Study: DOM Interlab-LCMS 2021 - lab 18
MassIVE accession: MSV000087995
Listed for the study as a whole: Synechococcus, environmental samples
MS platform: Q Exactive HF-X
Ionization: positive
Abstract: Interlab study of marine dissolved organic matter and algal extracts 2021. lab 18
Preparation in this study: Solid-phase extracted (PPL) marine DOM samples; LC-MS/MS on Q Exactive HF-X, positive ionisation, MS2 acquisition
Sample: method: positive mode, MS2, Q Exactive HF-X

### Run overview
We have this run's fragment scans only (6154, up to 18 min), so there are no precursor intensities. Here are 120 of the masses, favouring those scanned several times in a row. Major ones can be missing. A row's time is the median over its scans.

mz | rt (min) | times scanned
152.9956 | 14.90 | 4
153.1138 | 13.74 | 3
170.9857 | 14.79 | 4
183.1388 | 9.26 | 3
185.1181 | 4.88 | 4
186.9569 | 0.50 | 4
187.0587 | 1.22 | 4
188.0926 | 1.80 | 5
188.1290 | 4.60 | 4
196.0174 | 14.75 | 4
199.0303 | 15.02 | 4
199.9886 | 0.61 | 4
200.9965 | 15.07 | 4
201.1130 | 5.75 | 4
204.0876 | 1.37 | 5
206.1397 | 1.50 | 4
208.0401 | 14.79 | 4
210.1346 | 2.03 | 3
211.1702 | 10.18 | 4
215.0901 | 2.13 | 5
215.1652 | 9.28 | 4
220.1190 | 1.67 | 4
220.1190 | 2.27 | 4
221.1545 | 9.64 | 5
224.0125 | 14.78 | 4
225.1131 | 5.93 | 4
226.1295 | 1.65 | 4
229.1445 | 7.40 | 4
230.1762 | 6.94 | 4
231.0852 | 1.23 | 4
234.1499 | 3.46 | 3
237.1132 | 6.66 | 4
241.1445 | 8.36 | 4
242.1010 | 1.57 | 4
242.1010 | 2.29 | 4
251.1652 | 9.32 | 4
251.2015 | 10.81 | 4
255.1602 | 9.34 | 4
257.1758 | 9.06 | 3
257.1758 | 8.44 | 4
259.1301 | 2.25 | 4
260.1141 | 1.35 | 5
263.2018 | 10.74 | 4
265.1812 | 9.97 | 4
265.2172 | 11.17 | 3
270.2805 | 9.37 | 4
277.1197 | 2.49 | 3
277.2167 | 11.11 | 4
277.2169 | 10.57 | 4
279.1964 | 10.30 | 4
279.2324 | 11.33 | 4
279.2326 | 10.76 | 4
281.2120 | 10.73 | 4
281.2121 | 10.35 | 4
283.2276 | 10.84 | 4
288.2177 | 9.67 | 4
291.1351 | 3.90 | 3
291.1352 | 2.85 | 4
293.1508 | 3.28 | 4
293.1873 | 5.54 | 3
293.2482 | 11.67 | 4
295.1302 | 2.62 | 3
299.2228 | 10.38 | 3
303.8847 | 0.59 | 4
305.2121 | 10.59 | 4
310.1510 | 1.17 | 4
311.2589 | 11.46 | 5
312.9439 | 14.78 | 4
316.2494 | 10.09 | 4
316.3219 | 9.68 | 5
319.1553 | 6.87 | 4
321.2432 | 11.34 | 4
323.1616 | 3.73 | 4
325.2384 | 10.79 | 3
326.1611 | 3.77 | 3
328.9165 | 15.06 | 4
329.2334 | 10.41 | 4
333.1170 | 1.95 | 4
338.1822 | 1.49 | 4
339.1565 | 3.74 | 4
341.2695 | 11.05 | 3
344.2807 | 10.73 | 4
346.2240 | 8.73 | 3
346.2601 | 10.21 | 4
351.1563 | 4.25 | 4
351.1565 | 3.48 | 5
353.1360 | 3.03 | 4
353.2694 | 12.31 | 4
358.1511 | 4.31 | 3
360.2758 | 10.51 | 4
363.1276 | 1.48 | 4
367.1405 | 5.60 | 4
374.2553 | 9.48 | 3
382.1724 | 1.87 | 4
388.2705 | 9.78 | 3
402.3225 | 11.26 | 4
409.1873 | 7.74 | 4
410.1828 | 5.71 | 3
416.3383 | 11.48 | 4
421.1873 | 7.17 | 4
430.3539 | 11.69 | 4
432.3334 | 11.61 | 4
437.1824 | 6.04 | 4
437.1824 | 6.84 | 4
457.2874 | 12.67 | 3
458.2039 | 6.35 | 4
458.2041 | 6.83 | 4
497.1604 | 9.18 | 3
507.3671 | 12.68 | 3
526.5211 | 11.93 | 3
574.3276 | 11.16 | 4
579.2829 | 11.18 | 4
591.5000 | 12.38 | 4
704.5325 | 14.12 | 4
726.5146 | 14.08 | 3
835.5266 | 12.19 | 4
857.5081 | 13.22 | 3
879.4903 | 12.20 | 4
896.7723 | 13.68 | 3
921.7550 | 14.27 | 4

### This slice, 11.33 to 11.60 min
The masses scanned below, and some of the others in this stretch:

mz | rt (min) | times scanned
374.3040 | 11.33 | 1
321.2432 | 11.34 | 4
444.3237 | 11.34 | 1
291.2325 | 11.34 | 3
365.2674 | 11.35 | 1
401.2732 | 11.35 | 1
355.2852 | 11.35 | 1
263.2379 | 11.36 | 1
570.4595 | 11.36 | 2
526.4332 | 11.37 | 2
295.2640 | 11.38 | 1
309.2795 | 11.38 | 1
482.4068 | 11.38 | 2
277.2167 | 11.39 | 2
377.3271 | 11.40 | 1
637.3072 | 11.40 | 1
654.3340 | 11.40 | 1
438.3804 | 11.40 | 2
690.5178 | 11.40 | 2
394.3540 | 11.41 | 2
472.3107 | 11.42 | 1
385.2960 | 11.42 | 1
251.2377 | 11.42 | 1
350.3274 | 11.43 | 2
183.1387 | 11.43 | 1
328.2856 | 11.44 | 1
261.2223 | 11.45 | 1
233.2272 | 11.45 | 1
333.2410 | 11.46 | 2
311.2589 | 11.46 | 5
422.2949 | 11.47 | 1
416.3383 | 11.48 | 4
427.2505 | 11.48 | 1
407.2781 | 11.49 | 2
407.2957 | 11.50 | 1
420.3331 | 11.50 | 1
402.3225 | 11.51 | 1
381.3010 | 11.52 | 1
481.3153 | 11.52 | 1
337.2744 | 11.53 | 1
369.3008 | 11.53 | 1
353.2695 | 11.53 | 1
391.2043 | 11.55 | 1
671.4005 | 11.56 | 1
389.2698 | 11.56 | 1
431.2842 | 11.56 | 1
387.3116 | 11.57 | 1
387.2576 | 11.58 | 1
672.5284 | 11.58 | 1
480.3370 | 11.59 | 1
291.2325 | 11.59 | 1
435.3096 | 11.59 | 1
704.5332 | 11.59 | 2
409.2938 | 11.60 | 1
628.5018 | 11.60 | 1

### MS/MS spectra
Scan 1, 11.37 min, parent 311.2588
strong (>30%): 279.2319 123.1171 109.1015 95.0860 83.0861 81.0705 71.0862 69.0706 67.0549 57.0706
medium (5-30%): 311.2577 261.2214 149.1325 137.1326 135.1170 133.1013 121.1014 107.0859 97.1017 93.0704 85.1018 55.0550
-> Ion formula C19H35O3+; adduct and structure open. (p = 1.00). Class: Fatty Acyls.
Peaks:
311.2577 precursor
279.2319 C18H31O2+
261.2214 C18H29O+
149.1325 C11H17+
137.1326 C10H17+
135.1170 C10H15+
133.1013 C10H13+
123.1171 C9H15+
109.1015 C8H13+
107.0859 C8H11+
97.1017 C7H13+
95.0860 C7H11+
93.0704 C7H9+
85.1018 C6H13+
83.0861 C6H11+
81.0705 C6H9+
71.0862 C5H11+
69.0706 C5H9+
67.0549 C5H7+
57.0706 C4H9+
55.0550 C4H7+

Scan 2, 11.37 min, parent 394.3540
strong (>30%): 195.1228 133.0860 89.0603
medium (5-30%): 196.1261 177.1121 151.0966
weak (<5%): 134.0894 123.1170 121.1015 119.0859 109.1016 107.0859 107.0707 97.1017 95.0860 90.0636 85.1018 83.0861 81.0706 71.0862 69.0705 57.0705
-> Likely formula C21H44O5 ([M+NH4]+, ion C21H48NO5+). (p = 0.97). Class: Organooxygen compounds.
Peaks:
195.1228 C8H19O5+
151.0966 C6H15O4+
107.0707 C4H11O3+
Structure candidates for C21H44O5 [M+NH4]+, most likely first:
2-[2-[2-(2-tridecoxyethoxy)ethoxy]ethoxy]ethanol, CCCCCCCCCCCCCOCCOCCOCCOCCO (0.13)
2-[2-[2-(2-tridecan-7-yloxyethoxy)ethoxy]ethoxy]ethanol, CCCCCCC(CCCCCC)OCCOCCOCCOCCO (0.06)
CCCCCCCCCCCC(C)OCCOCCOCCOCCO (in silico) (0.04)
none of these (0.77)

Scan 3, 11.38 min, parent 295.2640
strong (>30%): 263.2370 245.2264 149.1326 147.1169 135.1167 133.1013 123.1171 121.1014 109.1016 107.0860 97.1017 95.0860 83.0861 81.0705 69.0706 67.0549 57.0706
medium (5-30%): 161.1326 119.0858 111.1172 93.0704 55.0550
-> Ion formula C19H35O2+; adduct and structure open. (p = 1.00). Class: Fatty Acyls.
Peaks:
263.2370 C18H31O+
245.2264 C18H29+
161.1326 C12H17+
149.1326 C11H17+
147.1169 C11H15+
135.1167 C10H15+
133.1013 C10H13+
123.1171 C9H15+
119.0858 C9H11+
111.1172 C8H15+
109.1016 C8H13+
107.0860 C8H11+
97.1017 C7H13+
95.0860 C7H11+
93.0704 C7H9+
83.0861 C6H11+
81.0705 C6H9+
69.0706 C5H9+
67.0549 C5H7+
57.0706 C4H9+
55.0550 C4H7+

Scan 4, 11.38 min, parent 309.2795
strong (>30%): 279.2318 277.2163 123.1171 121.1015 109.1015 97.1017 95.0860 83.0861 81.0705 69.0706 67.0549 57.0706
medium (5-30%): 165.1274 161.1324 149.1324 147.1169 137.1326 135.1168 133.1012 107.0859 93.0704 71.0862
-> Ion formula C20H37O2+; adduct and structure open. (p = 1.00).
Peaks:
279.2318 C18H31O2+
165.1274 C11H17O+
161.1324 C12H17+
149.1324 C11H17+
147.1169 C11H15+
137.1326 C10H17+
135.1168 C10H15+
133.1012 C10H13+
123.1171 C9H15+
109.1015 C8H13+
107.0859 C8H11+
97.1017 C7H13+
95.0860 C7H11+
93.0704 C7H9+
83.0861 C6H11+
81.0705 C6H9+
71.0862 C5H11+
69.0706 C5H9+
67.0549 C5H7+
57.0706 C4H9+

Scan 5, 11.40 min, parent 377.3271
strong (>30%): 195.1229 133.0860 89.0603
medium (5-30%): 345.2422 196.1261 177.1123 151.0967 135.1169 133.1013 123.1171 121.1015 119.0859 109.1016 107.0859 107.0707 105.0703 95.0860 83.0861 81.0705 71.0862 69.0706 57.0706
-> Appears at about the same time as scan 2, and the two masses fit one molecule, C21H44O5, as [M+NH4]+ there and [M+H]+ here. Tentatively 2-[2-[2-(2-tridecoxyethoxy)ethoxy]ethoxy]ethanol, CCCCCCCCCCCCCOCCOCCOCCOCCO or a related isomer (C21H44O5, [M+H]+). (p = 0.58). Class: Organooxygen compounds.
Peaks:
195.1229 C8H19O5+
151.0967 C6H15O4+
135.1169 C10H15+
133.1013 C10H13+
123.1171 C9H15+
119.0859 C9H11+
109.1016 C8H13+
107.0859 C8H11+
107.0707 C4H11O3+
105.0703 C8H9+
95.0860 C7H11+
83.0861 C6H11+
81.0705 C6H9+
71.0862 C5H11+
69.0706 C5H9+
57.0706 C4H9+

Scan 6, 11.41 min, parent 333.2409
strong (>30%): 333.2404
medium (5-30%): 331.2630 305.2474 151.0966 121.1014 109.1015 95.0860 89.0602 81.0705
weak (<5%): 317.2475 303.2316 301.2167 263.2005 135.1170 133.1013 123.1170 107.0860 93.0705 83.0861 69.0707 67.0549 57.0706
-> A weak lead: FA 18:2;O methyl ester, C19H34O3, [M+Na]+. Another ion of the same compound would help confirm this. (p = 0.53).
Peaks:
333.2404 precursor
305.2474 C18H34NaO2+
303.2316 C18H32NaO2+
263.2005 C17H27O2+
135.1170 C10H15+
133.1013 C10H13+
123.1170 C9H15+
109.1015 C8H13+
107.0860 C8H11+
95.0860 C7H11+
93.0705 C7H9+
83.0861 C6H11+
81.0705 C6H9+
69.0707 C5H9+
67.0549 C5H7+
57.0706 C4H9+

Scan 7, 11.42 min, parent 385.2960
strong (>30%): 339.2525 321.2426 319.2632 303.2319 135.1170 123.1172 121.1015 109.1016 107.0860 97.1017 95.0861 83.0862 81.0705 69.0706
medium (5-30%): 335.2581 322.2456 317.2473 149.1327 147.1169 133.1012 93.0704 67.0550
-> Ion formula C22H41O5+; adduct and structure open. (p = 0.99).
Peaks:
339.2525 C20H35O4+
335.2581 C21H35O3+
321.2426 C20H33O3+
319.2632 C21H35O2+
317.2473 C21H33O2+
303.2319 C20H31O2+
149.1327 C11H17+
147.1169 C11H15+
135.1170 C10H15+
133.1012 C10H13+
123.1172 C9H15+
109.1016 C8H13+
107.0860 C8H11+
97.1017 C7H13+
95.0861 C7H11+
93.0704 C7H9+
83.0862 C6H11+
81.0705 C6H9+
69.0706 C5H9+
67.0550 C5H7+

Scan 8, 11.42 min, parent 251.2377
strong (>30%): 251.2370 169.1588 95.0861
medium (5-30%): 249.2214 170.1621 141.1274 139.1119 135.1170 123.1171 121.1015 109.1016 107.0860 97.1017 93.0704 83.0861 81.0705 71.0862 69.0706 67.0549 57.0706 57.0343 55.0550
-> Ion formula C17H31O+; adduct and structure open. (p = 1.00). Class: Organooxygen compounds.
Peaks:
251.2370 precursor
169.1588 C11H21O+
141.1274 C9H17O+
139.1119 C9H15O+
135.1170 C10H15+
123.1171 C9H15+
109.1016 C8H13+
107.0860 C8H11+
97.1017 C7H13+
95.0861 C7H11+
93.0704 C7H9+
83.0861 C6H11+
81.0705 C6H9+
71.0862 C5H11+
69.0706 C5H9+
67.0549 C5H7+
57.0706 C4H9+
57.0343 C3H5O+
55.0550 C4H7+

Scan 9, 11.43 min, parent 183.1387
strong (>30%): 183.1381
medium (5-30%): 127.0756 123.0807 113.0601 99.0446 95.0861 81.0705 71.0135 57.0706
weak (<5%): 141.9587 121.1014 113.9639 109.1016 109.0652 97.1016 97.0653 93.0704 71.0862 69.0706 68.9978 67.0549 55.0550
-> Likely formula C11H18O2 ([M+H]+, ion C11H19O2+). (p = 0.93).
Peaks:
183.1381 precursor
127.0756 C7H11O2+
123.0807 C8H11O+
113.0601 C6H9O2+
109.1016 C8H13+
109.0652 C7H9O+
99.0446 C5H7O2+
97.1016 C7H13+
97.0653 C6H9O+
95.0861 C7H11+
93.0704 C7H9+
81.0705 C6H9+
71.0862 C5H11+
71.0135 C3H3O2+
69.0706 C5H9+
68.9978 C3HO2+
67.0549 C5H7+
57.0706 C4H9+
55.0550 C4H7+
Structure candidates for C11H18O2 [M+H]+, most likely first:
2-hexyl-2,3-dihydropyran-4-one, CCCCCCC1CC(=O)C=CO1 (0.14)
none of these (0.86)

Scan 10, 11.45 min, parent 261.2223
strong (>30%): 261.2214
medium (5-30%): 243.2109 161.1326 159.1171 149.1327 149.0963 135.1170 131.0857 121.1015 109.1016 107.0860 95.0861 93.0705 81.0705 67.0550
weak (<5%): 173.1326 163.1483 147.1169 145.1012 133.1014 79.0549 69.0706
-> Ion formula C18H29O+; adduct and structure open. (p = 1.00). Class: Fatty Acyls.
Peaks:
261.2214 precursor
243.2109 C18H27+
173.1326 C13H17+
163.1483 C12H19+
161.1326 C12H17+
159.1171 C12H15+
149.1327 C11H17+
149.0963 C10H13O+
147.1169 C11H15+
145.1012 C11H13+
135.1170 C10H15+
133.1014 C10H13+
131.0857 C10H11+
109.1016 C8H13+
107.0860 C8H11+
95.0861 C7H11+
93.0705 C7H9+
81.0705 C6H9+
79.0549 C6H7+
69.0706 C5H9+
67.0550 C5H7+

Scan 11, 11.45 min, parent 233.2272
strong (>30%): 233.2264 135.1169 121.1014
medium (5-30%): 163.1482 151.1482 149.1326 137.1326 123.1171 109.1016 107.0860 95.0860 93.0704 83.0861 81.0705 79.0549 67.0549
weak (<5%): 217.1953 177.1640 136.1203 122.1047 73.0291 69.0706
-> Ion formula C17H29+; adduct and structure open. (p = 1.00).
Peaks:
233.2264 precursor
217.1953 C16H25+
177.1640 C13H21+
163.1482 C12H19+
151.1482 C11H19+
149.1326 C11H17+
137.1326 C10H17+
135.1169 C10H15+
123.1171 C9H15+
109.1016 C8H13+
107.0860 C8H11+
95.0860 C7H11+
93.0704 C7H9+
83.0861 C6H11+
81.0705 C6H9+
79.0549 C6H7+
69.0706 C5H9+
67.0549 C5H7+
Structure candidates for C17H30O [M+H-H2O]+, most likely first:
heptadeca-7,9,12-trien-6-ol, CCCCC=CCC=CC=CC(O)CCCCC (0.11)
C=CCCCCCC(O)C=CC=CCCCCC (in silico) (0.04)
none of these (0.85)

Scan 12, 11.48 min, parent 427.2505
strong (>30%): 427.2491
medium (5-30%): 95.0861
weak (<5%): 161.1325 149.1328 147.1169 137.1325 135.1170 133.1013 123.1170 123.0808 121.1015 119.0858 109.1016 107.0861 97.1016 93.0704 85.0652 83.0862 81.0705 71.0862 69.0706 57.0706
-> Likely formula C21H40O5S ([M+Na]+, ion C21H40NaO5S+). Another ion of the same compound would help confirm this. (p = 0.78).
Peaks:
427.2491 precursor
161.1325 C12H17+
149.1328 C11H17+
147.1169 C11H15+
137.1325 C10H17+
135.1170 C10H15+
133.1013 C10H13+
123.1170 C9H15+
123.0808 C8H11O+
119.0858 C9H11+
109.1016 C8H13+
107.0861 C8H11+
97.1016 C7H13+
95.0861 C7H11+
93.0704 C7H9+
85.0652 C5H9O+
83.0862 C6H11+
81.0705 C6H9+
71.0862 C5H11+
69.0706 C5H9+
57.0706 C4H9+

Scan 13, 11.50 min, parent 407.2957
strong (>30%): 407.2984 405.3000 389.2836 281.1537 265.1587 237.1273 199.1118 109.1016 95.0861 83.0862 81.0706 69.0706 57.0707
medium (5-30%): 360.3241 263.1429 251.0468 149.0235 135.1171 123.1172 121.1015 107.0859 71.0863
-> Ion formula C28H39O2+; adduct and structure open. (p = 0.97).
Peaks:
407.2984 precursor
389.2836 C28H37O+
281.1537 C19H21O2+
265.1587 C19H21O+
263.1429 C19H19O+
237.1273 C17H17O+
199.1118 C14H15O+
135.1171 C10H15+
123.1172 C9H15+
109.1016 C8H13+
107.0859 C8H11+
95.0861 C7H11+
83.0862 C6H11+
81.0706 C6H9+
71.0863 C5H11+
69.0706 C5H9+
57.0707 C4H9+

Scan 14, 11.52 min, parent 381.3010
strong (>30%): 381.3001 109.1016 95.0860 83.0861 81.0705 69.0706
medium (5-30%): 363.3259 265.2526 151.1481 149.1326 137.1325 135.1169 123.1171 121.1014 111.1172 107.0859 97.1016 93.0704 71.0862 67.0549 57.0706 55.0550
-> Ion formula C23H41O4+; adduct and structure open. (p = 1.00). Class: Glycerolipids.
Peaks:
381.3001 precursor
265.2526 C18H33O+
151.1481 C11H19+
149.1326 C11H17+
137.1325 C10H17+
135.1169 C10H15+
123.1171 C9H15+
111.1172 C8H15+
109.1016 C8H13+
107.0859 C8H11+
97.1016 C7H13+
95.0860 C7H11+
93.0704 C7H9+
83.0861 C6H11+
81.0705 C6H9+
71.0862 C5H11+
69.0706 C5H9+
67.0549 C5H7+
57.0706 C4H9+
55.0550 C4H7+

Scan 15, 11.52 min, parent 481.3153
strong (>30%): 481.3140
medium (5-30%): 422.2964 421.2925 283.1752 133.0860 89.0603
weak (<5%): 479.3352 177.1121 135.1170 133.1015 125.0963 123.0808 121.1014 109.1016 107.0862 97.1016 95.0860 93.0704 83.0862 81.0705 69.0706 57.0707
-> Tentative composition C25H46NaO7+. Another ion of the same compound would help confirm this. (p = 0.68).
Peaks:
481.3140 precursor
421.2925 C23H42NaO5+
283.1752 C12H27O7+
135.1170 C10H15+
133.1015 C10H13+
125.0963 C8H13O+
123.0808 C8H11O+
109.1016 C8H13+
107.0862 C8H11+
97.1016 C7H13+
95.0860 C7H11+
93.0704 C7H9+
83.0862 C6H11+
81.0705 C6H9+
69.0706 C5H9+
57.0707 C4H9+

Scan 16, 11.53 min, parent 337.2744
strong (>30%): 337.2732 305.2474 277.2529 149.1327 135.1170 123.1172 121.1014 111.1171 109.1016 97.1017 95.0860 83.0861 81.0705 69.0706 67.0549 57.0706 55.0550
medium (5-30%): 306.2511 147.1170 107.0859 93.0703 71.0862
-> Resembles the [M+H-H2O]+ spectrum of FA 18:1;O methyl ester (m/z 295.2632); the precursor differs by +C2H2O. Ion formula C21H37O3+. Most simply an acetyl group added, position undetermined. The scaffold is a hypothesis.
Peaks:
337.2732 precursor
305.2474 C20H33O2+
149.1327 C11H17+
147.1170 C11H15+
135.1170 C10H15+
123.1172 C9H15+
111.1171 C8H15+
109.1016 C8H13+
107.0859 C8H11+
97.1017 C7H13+
95.0860 C7H11+
93.0703 C7H9+
83.0861 C6H11+
81.0705 C6H9+
71.0862 C5H11+
69.0706 C5H9+
67.0549 C5H7+
57.0706 C4H9+
55.0550 C4H7+

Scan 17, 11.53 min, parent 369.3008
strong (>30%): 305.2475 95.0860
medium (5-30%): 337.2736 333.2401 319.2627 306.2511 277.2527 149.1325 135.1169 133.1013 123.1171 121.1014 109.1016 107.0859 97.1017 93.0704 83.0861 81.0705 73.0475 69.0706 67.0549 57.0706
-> Likely formula C22H40O4 ([M+H]+, ion C22H41O4+). (p = 0.82). Class: Fatty Acyls.
Peaks:
337.2736 C21H37O3+
319.2627 C21H35O2+
305.2475 C20H33O2+
277.2527 C19H33O+
149.1325 C11H17+
135.1169 C10H15+
133.1013 C10H13+
123.1171 C9H15+
109.1016 C8H13+
107.0859 C8H11+
97.1017 C7H13+
95.0860 C7H11+
93.0704 C7H9+
83.0861 C6H11+
81.0705 C6H9+
69.0706 C5H9+
67.0549 C5H7+
57.0706 C4H9+
Structure candidates for C22H40O4 [M+H]+, most likely first:
dimethyl (E)-icos-10-enedioate, COC(=O)CCCCCCCCC=CCCCCCCCCC(=O)OC (0.47)
none of these (0.53)

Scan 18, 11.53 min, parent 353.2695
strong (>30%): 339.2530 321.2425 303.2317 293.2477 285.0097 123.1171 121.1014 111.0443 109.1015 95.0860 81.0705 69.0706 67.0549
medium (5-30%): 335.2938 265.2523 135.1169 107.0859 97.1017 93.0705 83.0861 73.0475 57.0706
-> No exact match. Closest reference: FA 18:1;O methyl ester ([M+H-H2O]+ 295.2632), shifted by +58.0055 (+C2H2O2). That gives C21H37O4+. The link is tentative.
Peaks:
321.2425 C20H33O3+
303.2317 C20H31O2+
135.1169 C10H15+
123.1171 C9H15+
109.1015 C8H13+
107.0859 C8H11+
97.1017 C7H13+
95.0860 C7H11+
93.0705 C7H9+
83.0861 C6H11+
81.0705 C6H9+
69.0706 C5H9+
67.0549 C5H7+
57.0706 C4H9+

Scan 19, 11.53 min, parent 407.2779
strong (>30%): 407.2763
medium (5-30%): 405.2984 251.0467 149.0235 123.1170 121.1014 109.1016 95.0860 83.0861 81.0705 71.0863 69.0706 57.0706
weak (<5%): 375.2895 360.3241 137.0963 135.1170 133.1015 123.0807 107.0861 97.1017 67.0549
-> Low-mass fragments fit 135.1170 C10H15+, 133.1015 C10H13+, 123.1170 C9H15+, 109.1016 C8H13+, 107.0861 C8H11+, 97.1017 C7H13+, 95.0860 C7H11+, 83.0861 C6H11+, 81.0705 C6H9+, 71.0863 C5H11+, 69.0706 C5H9+, 67.0549 C5H7+, 57.0706 C4H9+. Formula: undetermined. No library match.

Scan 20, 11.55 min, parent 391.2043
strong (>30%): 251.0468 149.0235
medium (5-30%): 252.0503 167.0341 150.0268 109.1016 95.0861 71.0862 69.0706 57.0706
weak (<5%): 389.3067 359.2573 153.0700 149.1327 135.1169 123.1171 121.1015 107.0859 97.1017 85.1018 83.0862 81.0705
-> Likely Isodecyl diphenyl phosphate, CC(C)CCCCCCCOP(=O)(Oc1ccccc1)Oc1ccccc1 (C22H31O4P, [M+H]+). (p = 0.76). Class: Organic phosphoric acids and derivatives.
Peaks:
251.0468 C12H12O4P+
109.1016 C8H13+
95.0861 C7H11+
85.1018 C6H13+
81.0705 C6H9+
71.0862 C5H11+
69.0706 C5H9+
57.0706 C4H9+
Structure candidates for C22H31O4P [M+H]+, most likely first:
Isodecyl diphenyl phosphate, CC(C)CCCCCCCOP(=O)(Oc1ccccc1)Oc1ccccc1 (0.76)
3,7-dimethyloctyl diphenyl phosphate, CC(C)CCCC(C)CCOP(=O)(Oc1ccccc1)Oc1ccccc1 (0.05)
decyl diphenyl phosphate, CCCCCCCCCCOP(=O)(Oc1ccccc1)Oc1ccccc1 (0.03)
none of these (0.16)

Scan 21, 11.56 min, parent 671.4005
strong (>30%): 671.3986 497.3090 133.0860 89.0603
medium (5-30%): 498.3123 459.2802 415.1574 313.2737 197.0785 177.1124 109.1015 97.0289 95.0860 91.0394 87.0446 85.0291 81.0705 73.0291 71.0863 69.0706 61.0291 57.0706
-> Low-mass fragments fit 109.1015 C8H13+, 97.0289 C5H5O2+, 95.0860 C7H11+, 91.0394 C3H7O3+, 89.0603 C4H9O2+, 87.0446 C4H7O2+, 85.0291 C4H5O2+, 81.0705 C6H9+, 73.0291 C3H5O2+, 71.0863 C5H11+, 69.0706 C5H9+, 61.0291 C2H5O2+, 57.0706 C4H9+. Possible markers: 89.0603 (polyethylene glycol unit). Formula: undetermined. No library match.

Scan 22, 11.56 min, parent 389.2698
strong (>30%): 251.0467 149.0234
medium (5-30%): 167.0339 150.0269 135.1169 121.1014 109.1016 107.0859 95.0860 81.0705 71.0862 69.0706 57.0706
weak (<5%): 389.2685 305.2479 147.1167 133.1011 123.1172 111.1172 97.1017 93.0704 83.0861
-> Tentative composition C24H37O4+. (p = 0.78).
Peaks:
389.2685 precursor
305.2479 C20H33O2+
167.0339 C8H7O4+
149.0234 C8H5O3+
135.1169 C10H15+
123.1172 C9H15+
111.1172 C8H15+
109.1016 C8H13+
107.0859 C8H11+
97.1017 C7H13+
95.0860 C7H11+
83.0861 C6H11+
81.0705 C6H9+
71.0862 C5H11+
69.0706 C5H9+
57.0706 C4H9+
Structure candidates for C24H36O4 [M+H]+, most likely first:
2-[(E)-hexadec-7-enoxy]carbonylbenzoic acid, CCCCCCCCC=CCCCCCCOC(=O)c1ccccc1C(=O)O (0.09)
2-O-(2-cyclohexylethyl) 1-O-octyl benzene-1,2-dicarboxylate, CCCCCCCCOC(=O)c1ccccc1C(=O)OCCC1CCCCC1 (0.09)
2-[(E)-hexadec-9-enoxy]carbonylbenzoic acid, CCCCCCC=CCCCCCCCCOC(=O)c1ccccc1C(=O)O (0.09)
CCCCC(CC)COC(=O)c1ccccc1C(=O)OCCC1CCCCC1 (0.07)
2-[(E)-hexadec-13-enoxy]carbonylbenzoic acid, CCC=CCCCCCCCCCCCCOC(=O)c1ccccc1C(=O)O (0.06)
none of these (0.60)

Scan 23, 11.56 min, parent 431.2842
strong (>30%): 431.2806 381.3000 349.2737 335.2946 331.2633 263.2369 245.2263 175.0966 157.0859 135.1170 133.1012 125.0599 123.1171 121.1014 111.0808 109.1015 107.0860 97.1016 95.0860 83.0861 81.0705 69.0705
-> Low-mass fragments fit 135.1170 C10H15+, 133.1012 C10H13+, 123.1171 C9H15+, 111.0808 C7H11O+, 109.1015 C8H13+, 107.0860 C8H11+, 97.1016 C7H13+, 95.0860 C7H11+, 83.0861 C6H11+, 81.0705 C6H9+, 69.0705 C5H9+. Ranked ion formulas (unconfirmed): C23H43O5S+ 0.31. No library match.

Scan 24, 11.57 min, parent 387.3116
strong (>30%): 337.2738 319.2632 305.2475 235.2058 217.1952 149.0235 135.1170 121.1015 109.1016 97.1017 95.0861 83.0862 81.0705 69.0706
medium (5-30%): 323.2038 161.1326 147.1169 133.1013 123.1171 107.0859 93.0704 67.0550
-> Likely formula C22H42O5 ([M+H]+, ion C22H43O5+). (p = 0.96). Class: Fatty Acyls.
Peaks:
337.2738 C21H37O3+
319.2632 C21H35O2+
305.2475 C20H33O2+
161.1326 C12H17+
147.1169 C11H15+
135.1170 C10H15+
133.1013 C10H13+
123.1171 C9H15+
109.1016 C8H13+
107.0859 C8H11+
97.1017 C7H13+
95.0861 C7H11+
93.0704 C7H9+
83.0862 C6H11+
81.0705 C6H9+
69.0706 C5H9+
67.0550 C5H7+

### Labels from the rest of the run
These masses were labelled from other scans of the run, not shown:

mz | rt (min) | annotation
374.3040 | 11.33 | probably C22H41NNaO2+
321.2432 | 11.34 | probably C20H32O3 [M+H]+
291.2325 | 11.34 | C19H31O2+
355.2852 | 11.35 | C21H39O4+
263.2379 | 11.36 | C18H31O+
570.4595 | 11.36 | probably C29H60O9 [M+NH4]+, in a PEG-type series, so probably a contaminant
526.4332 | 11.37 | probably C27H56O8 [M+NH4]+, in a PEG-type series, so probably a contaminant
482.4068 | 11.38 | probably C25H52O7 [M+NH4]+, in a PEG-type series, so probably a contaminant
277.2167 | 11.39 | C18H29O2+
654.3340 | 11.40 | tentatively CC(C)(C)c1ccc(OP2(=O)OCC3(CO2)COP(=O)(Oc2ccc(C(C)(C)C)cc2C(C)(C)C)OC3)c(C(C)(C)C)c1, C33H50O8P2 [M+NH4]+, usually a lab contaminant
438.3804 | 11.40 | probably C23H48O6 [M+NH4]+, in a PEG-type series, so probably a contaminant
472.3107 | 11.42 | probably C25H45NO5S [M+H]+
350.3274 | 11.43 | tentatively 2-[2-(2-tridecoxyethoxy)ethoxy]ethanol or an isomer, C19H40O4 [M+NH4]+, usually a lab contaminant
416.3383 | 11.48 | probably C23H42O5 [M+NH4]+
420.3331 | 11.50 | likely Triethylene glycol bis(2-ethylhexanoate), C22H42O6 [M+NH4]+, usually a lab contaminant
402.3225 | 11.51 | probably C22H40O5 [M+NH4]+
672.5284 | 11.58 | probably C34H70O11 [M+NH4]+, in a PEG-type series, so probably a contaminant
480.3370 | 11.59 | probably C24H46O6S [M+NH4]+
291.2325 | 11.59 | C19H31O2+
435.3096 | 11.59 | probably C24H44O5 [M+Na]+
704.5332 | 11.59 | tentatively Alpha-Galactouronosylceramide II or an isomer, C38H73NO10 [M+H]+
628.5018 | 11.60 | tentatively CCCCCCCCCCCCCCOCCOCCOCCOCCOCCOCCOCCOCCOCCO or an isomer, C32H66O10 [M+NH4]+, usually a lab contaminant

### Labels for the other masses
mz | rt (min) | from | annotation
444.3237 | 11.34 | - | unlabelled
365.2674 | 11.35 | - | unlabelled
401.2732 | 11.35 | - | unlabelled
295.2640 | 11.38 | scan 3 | C19H35O2+
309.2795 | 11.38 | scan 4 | C20H37O2+
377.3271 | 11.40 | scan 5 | tentatively 2-[2-[2-(2-tridecoxyethoxy)ethoxy]ethoxy]ethanol or an isomer, C21H44O5 [M+H]+, usually a lab contaminant
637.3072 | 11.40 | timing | probably [M+H]+ of the molecule that gives 654.3340 (C33H50O8P2), usually a lab contaminant
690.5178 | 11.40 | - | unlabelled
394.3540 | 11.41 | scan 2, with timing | probably [M+NH4]+ of the molecule that gives 377.3271 (C21H44O5), usually a lab contaminant
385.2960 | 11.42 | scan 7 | C22H41O5+
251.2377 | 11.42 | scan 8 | C17H31O+
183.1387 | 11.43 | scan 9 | probably C11H18O2 [M+H]+
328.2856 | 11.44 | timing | probably [M+NH4]+ of the molecule that gives 333.2410 (tentatively FA 18:2;O methyl ester)
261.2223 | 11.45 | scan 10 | C18H29O+
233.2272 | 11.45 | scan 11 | C17H29+
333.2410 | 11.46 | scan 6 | tentatively FA 18:2;O methyl ester, C19H34O3 [M+Na]+
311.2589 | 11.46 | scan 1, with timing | probably [M+H]+ of the molecule that gives 333.2410 (tentatively FA 18:2;O methyl ester)
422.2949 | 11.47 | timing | probably [M+NH4]+ of the molecule that gives 427.2505 (C21H40O5S)
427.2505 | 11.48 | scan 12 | probably C21H40O5S [M+Na]+
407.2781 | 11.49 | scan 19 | unlabelled
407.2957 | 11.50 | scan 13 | C28H39O2+
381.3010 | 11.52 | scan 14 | C23H41O4+
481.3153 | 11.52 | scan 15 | tentatively C25H46NaO7+
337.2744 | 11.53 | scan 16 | C21H37O3+
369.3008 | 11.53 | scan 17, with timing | probably [M+H-H2O]+ of the molecule that gives 387.3116 (C22H42O5)
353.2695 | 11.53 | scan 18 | C21H37O4+
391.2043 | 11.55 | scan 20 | likely Isodecyl diphenyl phosphate, C22H31O4P [M+H]+, usually a lab contaminant
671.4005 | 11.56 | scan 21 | unlabelled
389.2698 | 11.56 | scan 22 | tentatively C24H37O4+
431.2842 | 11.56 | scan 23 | unlabelled
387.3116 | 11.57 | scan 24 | probably C22H42O5 [M+H]+
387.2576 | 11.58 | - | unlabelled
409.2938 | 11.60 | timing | probably [M+Na]+ of the molecule that gives 387.3116 (C22H42O5)

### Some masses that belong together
- At 11.40 min, 2 masses probably come from one molecule, tentatively 2-[2-[2-(2-tridecoxyethoxy)ethoxy]ethoxy]ethanol or an isomer (C21H44O5), usually a lab contaminant: 377.3271 [M+H]+ and 394.3540 [M+NH4]+.
- At 11.40 min, 2 masses probably come from one molecule, tentatively CC(C)(C)c1ccc(OP2(=O)OCC3(CO2)COP(=O)(Oc2ccc(C(C)(C)C)cc2C(C)(C)C)OC3)c(C(C)(C)C)c1 (C33H50O8P2), usually a lab contaminant: 654.3340 [M+NH4]+ and 637.3072 [M+H]+.
- At 11.46 min, 3 masses probably come from one molecule, tentatively FA 18:2;O methyl ester (C19H34O3): 333.2410 [M+Na]+, 311.2589 [M+H]+ and 328.2856 [M+NH4]+.
- At 11.48 min, 2 masses probably come from one molecule, C21H40O5S: 427.2505 [M+Na]+ and 422.2949 [M+NH4]+.
- At 11.57 min, 3 masses probably come from one molecule, C22H42O5: 387.3116 [M+H]+, 409.2938 [M+Na]+ and 369.3008 [M+H-H2O]+.